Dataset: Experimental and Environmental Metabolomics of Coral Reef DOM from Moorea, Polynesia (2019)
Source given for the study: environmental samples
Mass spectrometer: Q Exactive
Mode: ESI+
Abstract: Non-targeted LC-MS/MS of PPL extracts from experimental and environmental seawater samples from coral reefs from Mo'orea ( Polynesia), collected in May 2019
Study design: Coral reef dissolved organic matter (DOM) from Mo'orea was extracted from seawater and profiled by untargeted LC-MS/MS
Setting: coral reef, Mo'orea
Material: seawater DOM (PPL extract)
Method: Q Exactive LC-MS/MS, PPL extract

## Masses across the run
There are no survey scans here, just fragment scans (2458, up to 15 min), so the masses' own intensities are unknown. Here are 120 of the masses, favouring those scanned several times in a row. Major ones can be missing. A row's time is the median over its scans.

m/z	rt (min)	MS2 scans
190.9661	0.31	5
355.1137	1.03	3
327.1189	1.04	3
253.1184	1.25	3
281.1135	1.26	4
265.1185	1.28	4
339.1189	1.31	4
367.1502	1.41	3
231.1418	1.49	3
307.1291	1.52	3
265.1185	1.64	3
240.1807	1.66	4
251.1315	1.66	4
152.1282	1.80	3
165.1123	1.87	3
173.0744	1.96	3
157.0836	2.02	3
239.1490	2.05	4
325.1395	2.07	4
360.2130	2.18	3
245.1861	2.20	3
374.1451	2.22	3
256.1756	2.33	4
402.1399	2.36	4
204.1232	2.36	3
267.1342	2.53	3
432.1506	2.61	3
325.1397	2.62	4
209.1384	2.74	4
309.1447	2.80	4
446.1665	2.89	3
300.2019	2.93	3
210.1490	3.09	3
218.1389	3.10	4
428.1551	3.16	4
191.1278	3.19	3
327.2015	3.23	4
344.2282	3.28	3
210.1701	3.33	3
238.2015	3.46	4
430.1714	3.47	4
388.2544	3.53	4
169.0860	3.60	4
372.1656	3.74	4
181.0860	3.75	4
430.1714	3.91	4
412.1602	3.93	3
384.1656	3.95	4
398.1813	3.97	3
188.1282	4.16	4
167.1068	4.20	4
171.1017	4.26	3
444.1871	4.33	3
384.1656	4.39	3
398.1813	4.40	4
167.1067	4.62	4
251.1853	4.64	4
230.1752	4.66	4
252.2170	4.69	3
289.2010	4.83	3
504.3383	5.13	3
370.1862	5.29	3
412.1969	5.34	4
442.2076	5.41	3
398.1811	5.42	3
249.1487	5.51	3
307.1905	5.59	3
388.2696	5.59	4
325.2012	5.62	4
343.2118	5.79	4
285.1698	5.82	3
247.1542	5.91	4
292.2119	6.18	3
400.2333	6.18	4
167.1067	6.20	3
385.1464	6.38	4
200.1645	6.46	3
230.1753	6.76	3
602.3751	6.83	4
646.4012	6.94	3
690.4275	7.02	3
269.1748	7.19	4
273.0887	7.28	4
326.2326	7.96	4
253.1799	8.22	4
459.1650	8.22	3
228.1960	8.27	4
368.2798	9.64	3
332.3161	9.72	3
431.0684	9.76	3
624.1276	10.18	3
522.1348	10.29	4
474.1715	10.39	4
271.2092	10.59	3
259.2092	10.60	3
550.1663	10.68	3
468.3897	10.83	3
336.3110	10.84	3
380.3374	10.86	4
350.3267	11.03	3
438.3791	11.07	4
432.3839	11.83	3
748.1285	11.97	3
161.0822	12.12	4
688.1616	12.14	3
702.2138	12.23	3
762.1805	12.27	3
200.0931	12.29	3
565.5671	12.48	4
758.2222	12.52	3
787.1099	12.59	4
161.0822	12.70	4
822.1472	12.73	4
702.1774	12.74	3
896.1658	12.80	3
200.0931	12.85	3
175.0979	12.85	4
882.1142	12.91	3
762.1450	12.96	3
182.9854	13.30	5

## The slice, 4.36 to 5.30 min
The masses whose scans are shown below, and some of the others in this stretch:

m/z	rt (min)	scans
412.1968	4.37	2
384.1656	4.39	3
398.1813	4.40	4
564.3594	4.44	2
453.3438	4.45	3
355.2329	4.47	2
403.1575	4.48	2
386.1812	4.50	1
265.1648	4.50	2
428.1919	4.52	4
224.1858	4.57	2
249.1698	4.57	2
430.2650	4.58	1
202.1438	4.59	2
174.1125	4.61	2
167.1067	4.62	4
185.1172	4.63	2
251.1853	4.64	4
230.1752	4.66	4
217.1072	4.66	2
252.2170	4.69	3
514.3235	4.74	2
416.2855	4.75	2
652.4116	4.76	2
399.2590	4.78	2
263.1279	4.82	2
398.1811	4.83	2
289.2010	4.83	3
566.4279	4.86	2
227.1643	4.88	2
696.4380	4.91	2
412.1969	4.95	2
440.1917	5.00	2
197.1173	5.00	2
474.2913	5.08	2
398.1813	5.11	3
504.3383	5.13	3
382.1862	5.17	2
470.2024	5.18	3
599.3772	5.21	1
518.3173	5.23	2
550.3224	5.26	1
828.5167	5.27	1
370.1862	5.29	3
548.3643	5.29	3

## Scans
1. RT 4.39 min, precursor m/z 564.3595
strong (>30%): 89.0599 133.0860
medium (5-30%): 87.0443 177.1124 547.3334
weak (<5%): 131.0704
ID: Level 2: dodecaethylene glycol | C24H50O13 | [M+NH4]+ | OCCOCCOCCOCCOCCOCCOCCOCCOCCOCCOCCOCCO Regioisomers cannot be ruled out by MS2.
Assigned peaks:
- 87.0443 C4H7O2+
- 89.0599 C4H9O2+ (*CCOCCO)
- 131.0704 C6H11O3+
- 133.0860 C6H13O3+ (*CCOCCOCCO)
- 177.1124 C8H17O4+ (*CCOCCOCCOCCO)
- 547.3334 C24H51O13+ (NH3 lost)

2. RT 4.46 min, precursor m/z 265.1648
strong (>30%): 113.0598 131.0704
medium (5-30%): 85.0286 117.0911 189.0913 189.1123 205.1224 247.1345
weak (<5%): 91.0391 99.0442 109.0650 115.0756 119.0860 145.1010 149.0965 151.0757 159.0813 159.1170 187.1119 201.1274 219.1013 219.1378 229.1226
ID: Likely formula C12H24O6 ([M+H]+, ion C12H25O6+).
Assigned peaks:
- 85.0286 C4H5O2+
- 91.0391 C3H7O3+ (C9H18O3 lost)
- 99.0442 C5H7O2+
- 109.0650 C7H9O+
- 113.0598 C6H9O2+
- 117.0911 C6H13O2+ (C6H12O4 lost)
- 131.0704 C6H11O3+ (C6H14O3 lost)
- 189.1123 C9H17O4+ (C3H8O2 lost)

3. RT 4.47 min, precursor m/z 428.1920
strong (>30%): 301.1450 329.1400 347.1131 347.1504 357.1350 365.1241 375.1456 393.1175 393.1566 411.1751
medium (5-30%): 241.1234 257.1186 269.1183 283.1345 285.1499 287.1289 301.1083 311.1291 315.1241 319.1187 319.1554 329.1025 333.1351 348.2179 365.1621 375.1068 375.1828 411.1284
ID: Likely formula C20H26O9 ([M+NH4]+, ion C20H30NO9+).

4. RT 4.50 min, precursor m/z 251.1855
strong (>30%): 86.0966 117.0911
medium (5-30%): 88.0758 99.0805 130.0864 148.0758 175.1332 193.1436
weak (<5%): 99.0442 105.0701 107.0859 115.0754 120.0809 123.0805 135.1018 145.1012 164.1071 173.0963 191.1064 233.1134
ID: Fragments with one fitting formula: 117.0911 C6H13O2+, 88.0758 C4H10NO+, 86.0966 C5H12N+.

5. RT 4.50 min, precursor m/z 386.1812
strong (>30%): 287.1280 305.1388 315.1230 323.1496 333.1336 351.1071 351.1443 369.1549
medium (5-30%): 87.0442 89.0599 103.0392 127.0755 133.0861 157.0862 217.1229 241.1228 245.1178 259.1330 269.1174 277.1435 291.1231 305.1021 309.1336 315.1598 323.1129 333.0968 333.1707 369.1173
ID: Likely formula C18H24O8 ([M+NH4]+, ion C18H28NO8+).
Assigned peaks:
- 87.0442 C4H7O2+
- 89.0599 C4H9O2+
- 103.0392 C4H7O3+
- 127.0755 C7H11O2+
- 133.0861 C6H13O3+
- 157.0862 C8H13O3+
- 217.1229 C14H17O2+ (C4H11NO6 lost)
- 241.1228 C16H17O2+
- 245.1178 C15H17O3+
- 259.1330 C16H19O3+
- 269.1174 C17H17O3+
- 277.1435 C16H21O4+ (C2H7NO4 lost)
- 287.1280 C17H19O4+
- 291.1231 C16H19O5+
- 305.1021 C16H17O6+
- 305.1388 C17H21O5+
- 309.1336 C16H21O6+ (C2H7NO2 lost)
- 315.1230 C18H19O5+
- 323.1129 C16H19O7+
- 323.1496 C17H23O6+ (CH5NO2 lost)
- 333.1336 C18H21O6+ (2 H2O + NH3 lost)
- 351.1443 C18H23O7+ (H2O + NH3 lost)
- 369.1549 C18H25O8+ (NH3 lost)

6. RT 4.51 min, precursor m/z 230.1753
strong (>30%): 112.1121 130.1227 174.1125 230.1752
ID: Likely Icaridin, CCC(C)OC(=O)N1CCCCC1CCO (C12H23NO3, [M+H]+). Class: Piperidines.
Ranked candidates for C12H23NO3 [M+H]+:
- 81% Icaridin, CCC(C)OC(=O)N1CCCCC1CCO
- 19% none of these
Assigned peaks:
- 112.1121 C7H14N+ (C5H10O3 lost)
- 130.1227 C7H16NO+ (*N1CCCCC1CCO)
- 174.1125 C8H16NO3+ (*OC(=O)N1CCCCC1CCO)
- 230.1752 C12H24NO3+ (precursor)

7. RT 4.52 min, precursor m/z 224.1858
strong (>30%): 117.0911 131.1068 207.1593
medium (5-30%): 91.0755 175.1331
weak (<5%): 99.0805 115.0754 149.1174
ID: Likely formula C10H22O4 ([M+NH4]+, ion C10H26NO4+).
Ranked candidates for C10H22O4 [M+NH4]+:
- 8% COCC(C)OCC(C)OCC(C)O
- 7% 3-[3-(3-methoxypropoxy)propoxy]propan-1-ol, COCCCOCCCOCCCO
- 7% 1-[1-(2-methoxypropoxy)propan-2-yloxy]propan-2-ol, COC(C)COCC(C)OCC(C)O
- 3% 1-[2-(2-methoxypropoxy)propoxy]propan-2-ol, COC(C)COC(C)COCC(C)O
- 75% none of these
Assigned peaks:
- 91.0755 C4H11O2+ (C6H15NO2 lost)
- 99.0805 C6H11O+
- 115.0754 C6H11O2+
- 117.0911 C6H13O2+
- 131.1068 C7H15O2+
- 175.1331 C9H19O3+
- 207.1593 C10H23O4+ (NH3 lost)

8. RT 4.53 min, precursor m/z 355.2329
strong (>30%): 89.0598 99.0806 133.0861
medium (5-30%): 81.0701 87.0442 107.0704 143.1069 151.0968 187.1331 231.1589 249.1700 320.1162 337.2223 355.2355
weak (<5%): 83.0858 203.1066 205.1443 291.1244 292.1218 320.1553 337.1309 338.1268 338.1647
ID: Likely formula C16H34O8 ([M+H]+, ion C16H35O8+).
Assigned peaks:
- 81.0701 C6H9+
- 83.0858 C6H11+
- 87.0442 C4H7O2+
- 89.0598 C4H9O2+
- 99.0806 C6H11O+
- 107.0704 C4H11O3+
- 133.0861 C6H13O3+
- 143.1069 C8H15O2+
- 151.0968 C6H15O4+
- 187.1331 C10H19O3+
- 249.1700 C12H25O5+ (C4H10O3 lost)
- 337.2223 C16H33O7+ (H2O lost)
- 355.2355 C16H35O8+ (precursor)

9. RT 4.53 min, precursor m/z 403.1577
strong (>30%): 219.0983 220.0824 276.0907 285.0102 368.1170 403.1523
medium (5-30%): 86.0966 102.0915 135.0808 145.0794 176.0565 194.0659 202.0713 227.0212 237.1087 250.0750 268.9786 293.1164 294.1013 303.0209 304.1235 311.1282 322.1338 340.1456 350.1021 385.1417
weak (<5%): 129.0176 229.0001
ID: Fragments with one fitting formula: 135.0808 C9H11O+, 102.0915 C5H12NO+, 86.0966 C5H12N+.

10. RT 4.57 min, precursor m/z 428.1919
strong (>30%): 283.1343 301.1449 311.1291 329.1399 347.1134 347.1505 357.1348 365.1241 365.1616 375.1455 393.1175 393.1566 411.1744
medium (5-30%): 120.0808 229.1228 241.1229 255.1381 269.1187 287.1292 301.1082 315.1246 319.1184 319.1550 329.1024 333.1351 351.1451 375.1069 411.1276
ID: Ion formula C20H30NO9+; adduct and structure open.
Assigned peaks:
- 229.1228 C15H17O2+ (C5H13NO7 lost)
- 255.1381 C17H19O2+
- 301.1082 C17H17O5+
- 311.1291 C19H19O4+
- 319.1184 C17H19O6+
- 319.1550 C18H23O5+ (C2H7NO4 lost)
- 329.1024 C18H17O6+
- 347.1134 C18H19O7+
- 347.1505 C19H23O6+
- 351.1451 C18H23O7+ (C2H7NO2 lost)
- 357.1348 C20H21O6+
- 365.1241 C18H21O8+
- 375.1455 C20H23O7+ (2 H2O + NH3 lost)

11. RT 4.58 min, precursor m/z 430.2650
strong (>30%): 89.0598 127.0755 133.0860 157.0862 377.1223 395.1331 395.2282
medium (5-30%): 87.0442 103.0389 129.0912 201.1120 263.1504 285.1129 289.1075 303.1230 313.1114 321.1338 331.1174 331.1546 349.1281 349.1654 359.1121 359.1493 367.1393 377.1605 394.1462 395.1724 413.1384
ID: Likely formula C18H36O10 ([M+NH4]+, ion C18H40NO10+). This scan alone may not settle the call.
Assigned peaks:
- 87.0442 C4H7O2+
- 89.0598 C4H9O2+
- 103.0389 C4H7O3+
- 127.0755 C7H11O2+
- 129.0912 C7H13O2+
- 133.0860 C6H13O3+
- 157.0862 C8H13O3+
- 201.1120 C10H17O4+
- 395.2282 C18H35O9+ (H2O + NH3 lost)

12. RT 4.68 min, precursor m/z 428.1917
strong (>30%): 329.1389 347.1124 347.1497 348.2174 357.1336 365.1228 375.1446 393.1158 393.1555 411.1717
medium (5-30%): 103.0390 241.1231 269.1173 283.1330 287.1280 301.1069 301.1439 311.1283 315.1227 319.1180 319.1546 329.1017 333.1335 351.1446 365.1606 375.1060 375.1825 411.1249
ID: Likely formula C20H26O9 ([M+NH4]+, ion C20H30NO9+).
Assigned peaks:
- 103.0390 C4H7O3+
- 269.1173 C17H17O3+
- 283.1330 C18H19O3+
- 287.1280 C17H19O4+
- 301.1069 C17H17O5+
- 301.1439 C18H21O4+
- 311.1283 C19H19O4+
- 315.1227 C18H19O5+
- 319.1180 C17H19O6+
- 319.1546 C18H23O5+ (C2H7NO4 lost)
- 329.1017 C18H17O6+
- 329.1389 C19H21O5+
- 333.1335 C18H21O6+
- 347.1124 C18H19O7+
- 347.1497 C19H23O6+
- 351.1446 C18H23O7+ (C2H7NO2 lost)
- 357.1336 C20H21O6+
- 365.1228 C18H21O8+
- 365.1606 C19H25O7+ (CH5NO2 lost)
- 375.1446 C20H23O7+ (2 H2O + NH3 lost)
- 393.1555 C20H25O8+ (H2O + NH3 lost)

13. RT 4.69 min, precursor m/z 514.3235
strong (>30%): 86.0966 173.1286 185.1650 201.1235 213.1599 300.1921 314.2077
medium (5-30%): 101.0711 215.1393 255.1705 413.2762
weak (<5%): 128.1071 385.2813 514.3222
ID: Likely formula C24H43N5O7 ([M+H]+, ion C24H44N5O7+). Class: Carboxylic acids and derivatives.
Assigned peaks:
- 86.0966 C5H12N+
- 101.0711 C4H9N2O+
- 128.1071 C7H14NO+
- 173.1286 C8H17N2O2+
- 185.1650 C10H21N2O+
- 201.1235 C9H17N2O3+
- 213.1599 C11H21N2O2+
- 215.1393 C10H19N2O3+
- 255.1705 C13H23N2O3+
- 300.1921 C14H26N3O4+
- 314.2077 C15H28N3O4+
- 385.2813 C19H37N4O4+ (C5H7NO3 lost)
- 413.2762 C20H37N4O5+ (C4H7NO2 lost)
- 514.3222 C24H44N5O7+ (precursor)

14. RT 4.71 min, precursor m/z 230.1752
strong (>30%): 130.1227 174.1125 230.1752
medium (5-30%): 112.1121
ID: Likely Icaridin, CCC(C)OC(=O)N1CCCCC1CCO (C12H23NO3, [M+H]+). Class: Piperidines.
Ranked candidates for C12H23NO3 [M+H]+:
- 81% Icaridin, CCC(C)OC(=O)N1CCCCC1CCO
- 19% none of these
Assigned peaks:
- 112.1121 C7H14N+ (C5H10O3 lost)
- 130.1227 C7H16NO+ (*N1CCCCC1CCO)
- 174.1125 C8H16NO3+ (*OC(=O)N1CCCCC1CCO)
- 230.1752 C12H24NO3+ (precursor)

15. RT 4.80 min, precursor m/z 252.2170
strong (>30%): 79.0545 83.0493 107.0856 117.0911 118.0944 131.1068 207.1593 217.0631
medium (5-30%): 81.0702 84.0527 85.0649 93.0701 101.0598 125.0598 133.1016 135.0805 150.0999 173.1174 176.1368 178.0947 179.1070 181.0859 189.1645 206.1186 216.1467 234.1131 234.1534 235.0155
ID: Likely formula C12H26O4 ([M+NH4]+, ion C12H30NO4+).
Assigned peaks:
- 79.0545 C6H7+
- 81.0702 C6H9+
- 83.0493 C5H7O+
- 85.0649 C5H9O+
- 93.0701 C7H9+
- 101.0598 C5H9O2+
- 107.0856 C8H11+
- 117.0911 C6H13O2+
- 131.1068 C7H15O2+
- 133.1016 C10H13+
- 207.1593 C10H23O4+ (C2H7N lost)

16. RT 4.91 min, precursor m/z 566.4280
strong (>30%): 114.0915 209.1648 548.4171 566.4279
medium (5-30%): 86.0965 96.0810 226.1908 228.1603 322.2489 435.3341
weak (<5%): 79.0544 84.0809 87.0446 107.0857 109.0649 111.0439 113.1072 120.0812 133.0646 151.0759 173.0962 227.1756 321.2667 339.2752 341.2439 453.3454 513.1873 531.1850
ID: [M+H]+ of C30H55N5O5; best candidate, uncertain: O=C1CCCCCNC(=O)CCCCCNC(=O)CCCCCNC(=O)CCCCCNC(=O)CCCCCN1.
Ranked candidates for C30H55N5O5 [M+H]+:
- 56% O=C1CCCCCNC(=O)CCCCCNC(=O)CCCCCNC(=O)CCCCCNC(=O)CCCCCN1
- 44% none of these
Assigned peaks:
- 79.0544 C6H7+
- 84.0809 C5H10N+
- 86.0965 C5H12N+
- 87.0446 C4H7O2+
- 96.0810 C6H10N+
- 107.0857 C8H11+
- 109.0649 C7H9O+
- 111.0439 C6H7O2+
- 113.1072 C6H13N2+
- 114.0915 C6H12NO+
- 120.0812 C8H10N+
- 133.0646 C9H9O+
- 151.0759 C9H11O2+
- 173.0962 C12H13O+
- 209.1648 C12H21N2O+
- 226.1908 C12H24N3O+
- 227.1756 C12H23N2O2+
- 228.1603 C12H22NO3+
- 322.2489 C18H32N3O2+
- 339.2752 C18H35N4O2+
- 341.2439 C18H33N2O4+
- 435.3341 C24H43N4O3+ (C6H13NO2 lost)
- 548.4171 C30H54N5O4+ (H2O lost)
- 566.4279 C30H56N5O5+ (precursor)

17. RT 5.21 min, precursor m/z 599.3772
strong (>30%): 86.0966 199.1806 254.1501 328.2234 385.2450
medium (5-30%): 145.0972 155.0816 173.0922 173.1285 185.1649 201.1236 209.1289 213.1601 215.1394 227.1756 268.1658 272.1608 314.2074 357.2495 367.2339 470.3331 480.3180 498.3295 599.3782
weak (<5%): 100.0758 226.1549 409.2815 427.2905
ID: Likely formula C28H50N6O8 ([M+H]+, ion C28H51N6O8+).
Assigned peaks:
- 86.0966 C5H12N+
- 145.0972 C6H13N2O2+
- 155.0816 C7H11N2O2+
- 173.0922 C7H13N2O3+
- 173.1285 C8H17N2O2+
- 185.1649 C10H21N2O+
- 199.1806 C11H23N2O+
- 201.1236 C9H17N2O3+
- 209.1289 C11H17N2O2+
- 213.1601 C11H21N2O2+
- 215.1394 C10H19N2O3+
- 227.1756 C12H23N2O2+
- 254.1501 C12H20N3O3+
- 268.1658 C13H22N3O3+
- 272.1608 C12H22N3O4+
- 314.2074 C15H28N3O4+
- 328.2234 C16H30N3O4+
- 357.2495 C17H33N4O4+
- 385.2450 C18H33N4O5+
- 427.2905 C21H39N4O5+ (C7H12N2O3 lost)
- 470.3331 C23H44N5O5+ (C5H7NO3 lost)
- 480.3180 C24H42N5O5+ (C4H9NO3 lost)
- 498.3295 C24H44N5O6+ (C4H7NO2 lost)
- 599.3782 C28H51N6O8+ (precursor)

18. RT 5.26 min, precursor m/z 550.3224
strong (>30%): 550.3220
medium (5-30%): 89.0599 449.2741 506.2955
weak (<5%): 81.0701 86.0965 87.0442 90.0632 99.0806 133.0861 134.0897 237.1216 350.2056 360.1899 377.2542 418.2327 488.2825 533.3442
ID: Likely formula C25H45N5O7 ([M+Na]+, ion C25H45N5NaO7+).
Assigned peaks:
- 87.0442 C4H7O2+
- 99.0806 C6H11O+
- 237.1216 C10H18N2NaO3+
- 350.2056 C16H29N3NaO4+
- 449.2741 C21H38N4NaO5+ (C4H7NO2 lost)
- 506.2955 C23H41N5NaO6+ (C2H4O lost)
- 550.3220 C25H45N5NaO7+ (precursor)

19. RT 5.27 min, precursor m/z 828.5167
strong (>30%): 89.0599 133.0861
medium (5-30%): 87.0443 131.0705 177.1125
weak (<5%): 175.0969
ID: [M+NH4]+ of C36H74O19; best candidate, uncertain: OCCOCCOCCOCCOCCOCCOCCOCCOCCOCCOCCOCCOCCOCCOCCOCCOCCOCCO. Class: Organooxygen compounds.
Ranked candidates for C36H74O19 [M+NH4]+:
- 70% OCCOCCOCCOCCOCCOCCOCCOCCOCCOCCOCCOCCOCCOCCOCCOCCOCCOCCO
- 30% none of these
Assigned peaks:
- 87.0443 C4H7O2+
- 89.0599 C4H9O2+
- 131.0705 C6H11O3+
- 133.0861 C6H13O3+
- 177.1125 C8H17O4+

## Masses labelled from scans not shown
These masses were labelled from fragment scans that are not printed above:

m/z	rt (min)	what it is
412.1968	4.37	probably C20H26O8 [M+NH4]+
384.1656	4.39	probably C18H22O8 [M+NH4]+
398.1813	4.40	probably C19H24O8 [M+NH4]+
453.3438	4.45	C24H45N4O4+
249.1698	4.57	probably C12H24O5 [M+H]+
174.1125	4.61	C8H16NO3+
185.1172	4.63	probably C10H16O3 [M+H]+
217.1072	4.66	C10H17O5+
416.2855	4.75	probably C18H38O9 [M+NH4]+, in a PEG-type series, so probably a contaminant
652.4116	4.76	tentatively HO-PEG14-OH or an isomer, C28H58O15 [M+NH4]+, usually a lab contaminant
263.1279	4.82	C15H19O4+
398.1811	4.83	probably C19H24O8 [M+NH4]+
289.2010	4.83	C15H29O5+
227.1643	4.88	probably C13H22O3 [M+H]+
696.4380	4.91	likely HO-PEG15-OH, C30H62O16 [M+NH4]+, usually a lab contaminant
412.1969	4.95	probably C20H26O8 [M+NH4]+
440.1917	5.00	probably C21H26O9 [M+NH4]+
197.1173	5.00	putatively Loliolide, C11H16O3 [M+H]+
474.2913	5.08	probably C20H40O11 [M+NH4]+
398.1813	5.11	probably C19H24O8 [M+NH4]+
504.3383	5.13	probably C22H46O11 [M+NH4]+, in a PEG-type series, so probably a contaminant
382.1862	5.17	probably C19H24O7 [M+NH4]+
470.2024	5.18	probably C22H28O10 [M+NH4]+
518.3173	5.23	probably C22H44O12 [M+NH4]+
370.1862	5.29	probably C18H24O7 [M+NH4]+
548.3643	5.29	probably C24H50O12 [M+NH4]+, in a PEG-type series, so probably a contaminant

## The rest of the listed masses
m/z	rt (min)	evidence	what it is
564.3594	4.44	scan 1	putatively dodecaethylene glycol, C24H50O13 [M+NH4]+, usually a lab contaminant
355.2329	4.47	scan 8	probably C16H34O8 [M+H]+, in a PEG-type series, so probably a contaminant
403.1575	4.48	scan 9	unassigned
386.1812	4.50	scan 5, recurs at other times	probably C18H24O8 [M+NH4]+ (perhaps background, or a peak's tail)
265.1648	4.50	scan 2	probably C12H24O6 [M+H]+
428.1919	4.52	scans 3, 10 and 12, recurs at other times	probably C20H26O9 [M+NH4]+ (perhaps background, or a peak's tail)
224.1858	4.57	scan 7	probably C10H22O4 [M+NH4]+
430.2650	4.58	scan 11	probably C18H36O10 [M+NH4]+
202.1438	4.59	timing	probably [M+NH4]+ of the molecule that gives 185.1172 (C10H16O3)
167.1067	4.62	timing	probably [M+H-H2O]+ of the molecule that gives 185.1172 (C10H16O3)
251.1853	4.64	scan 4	unassigned
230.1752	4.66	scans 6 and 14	likely Icaridin, C12H23NO3 [M+H]+
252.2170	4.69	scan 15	probably C12H26O4 [M+NH4]+
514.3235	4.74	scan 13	probably C24H43N5O7 [M+H]+
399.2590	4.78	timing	probably [M+H]+ of the molecule that gives 416.2855 (C18H38O9), in a PEG-type series, so probably a contaminant
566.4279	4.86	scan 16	tentatively O=C1CCCCCNC(=O)CCCCCNC(=O)CCCCCNC(=O)CCCCCNC(=O)CCCCCN1, C30H55N5O5 [M+H]+, usually a lab contaminant
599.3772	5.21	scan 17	probably C28H50N6O8 [M+H]+
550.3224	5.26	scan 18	probably C25H45N5O7 [M+Na]+
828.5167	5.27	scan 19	tentatively OCCOCCOCCOCCOCCOCCOCCOCCOCCOCCOCCOCCOCCOCCOCCOCCOCCOCCO, C36H74O19 [M+NH4]+, usually a lab contaminant

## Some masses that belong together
- At 4.63 min, 3 masses probably come from one molecule, C10H16O3: 185.1172 [M+H]+, 202.1438 [M+NH4]+ and 167.1067 [M+H-H2O]+.
- At 4.75 min, 2 masses probably come from one molecule, C18H38O9, in a PEG-type series, so probably a contaminant: 416.2855 [M+NH4]+ and 399.2590 [M+H]+.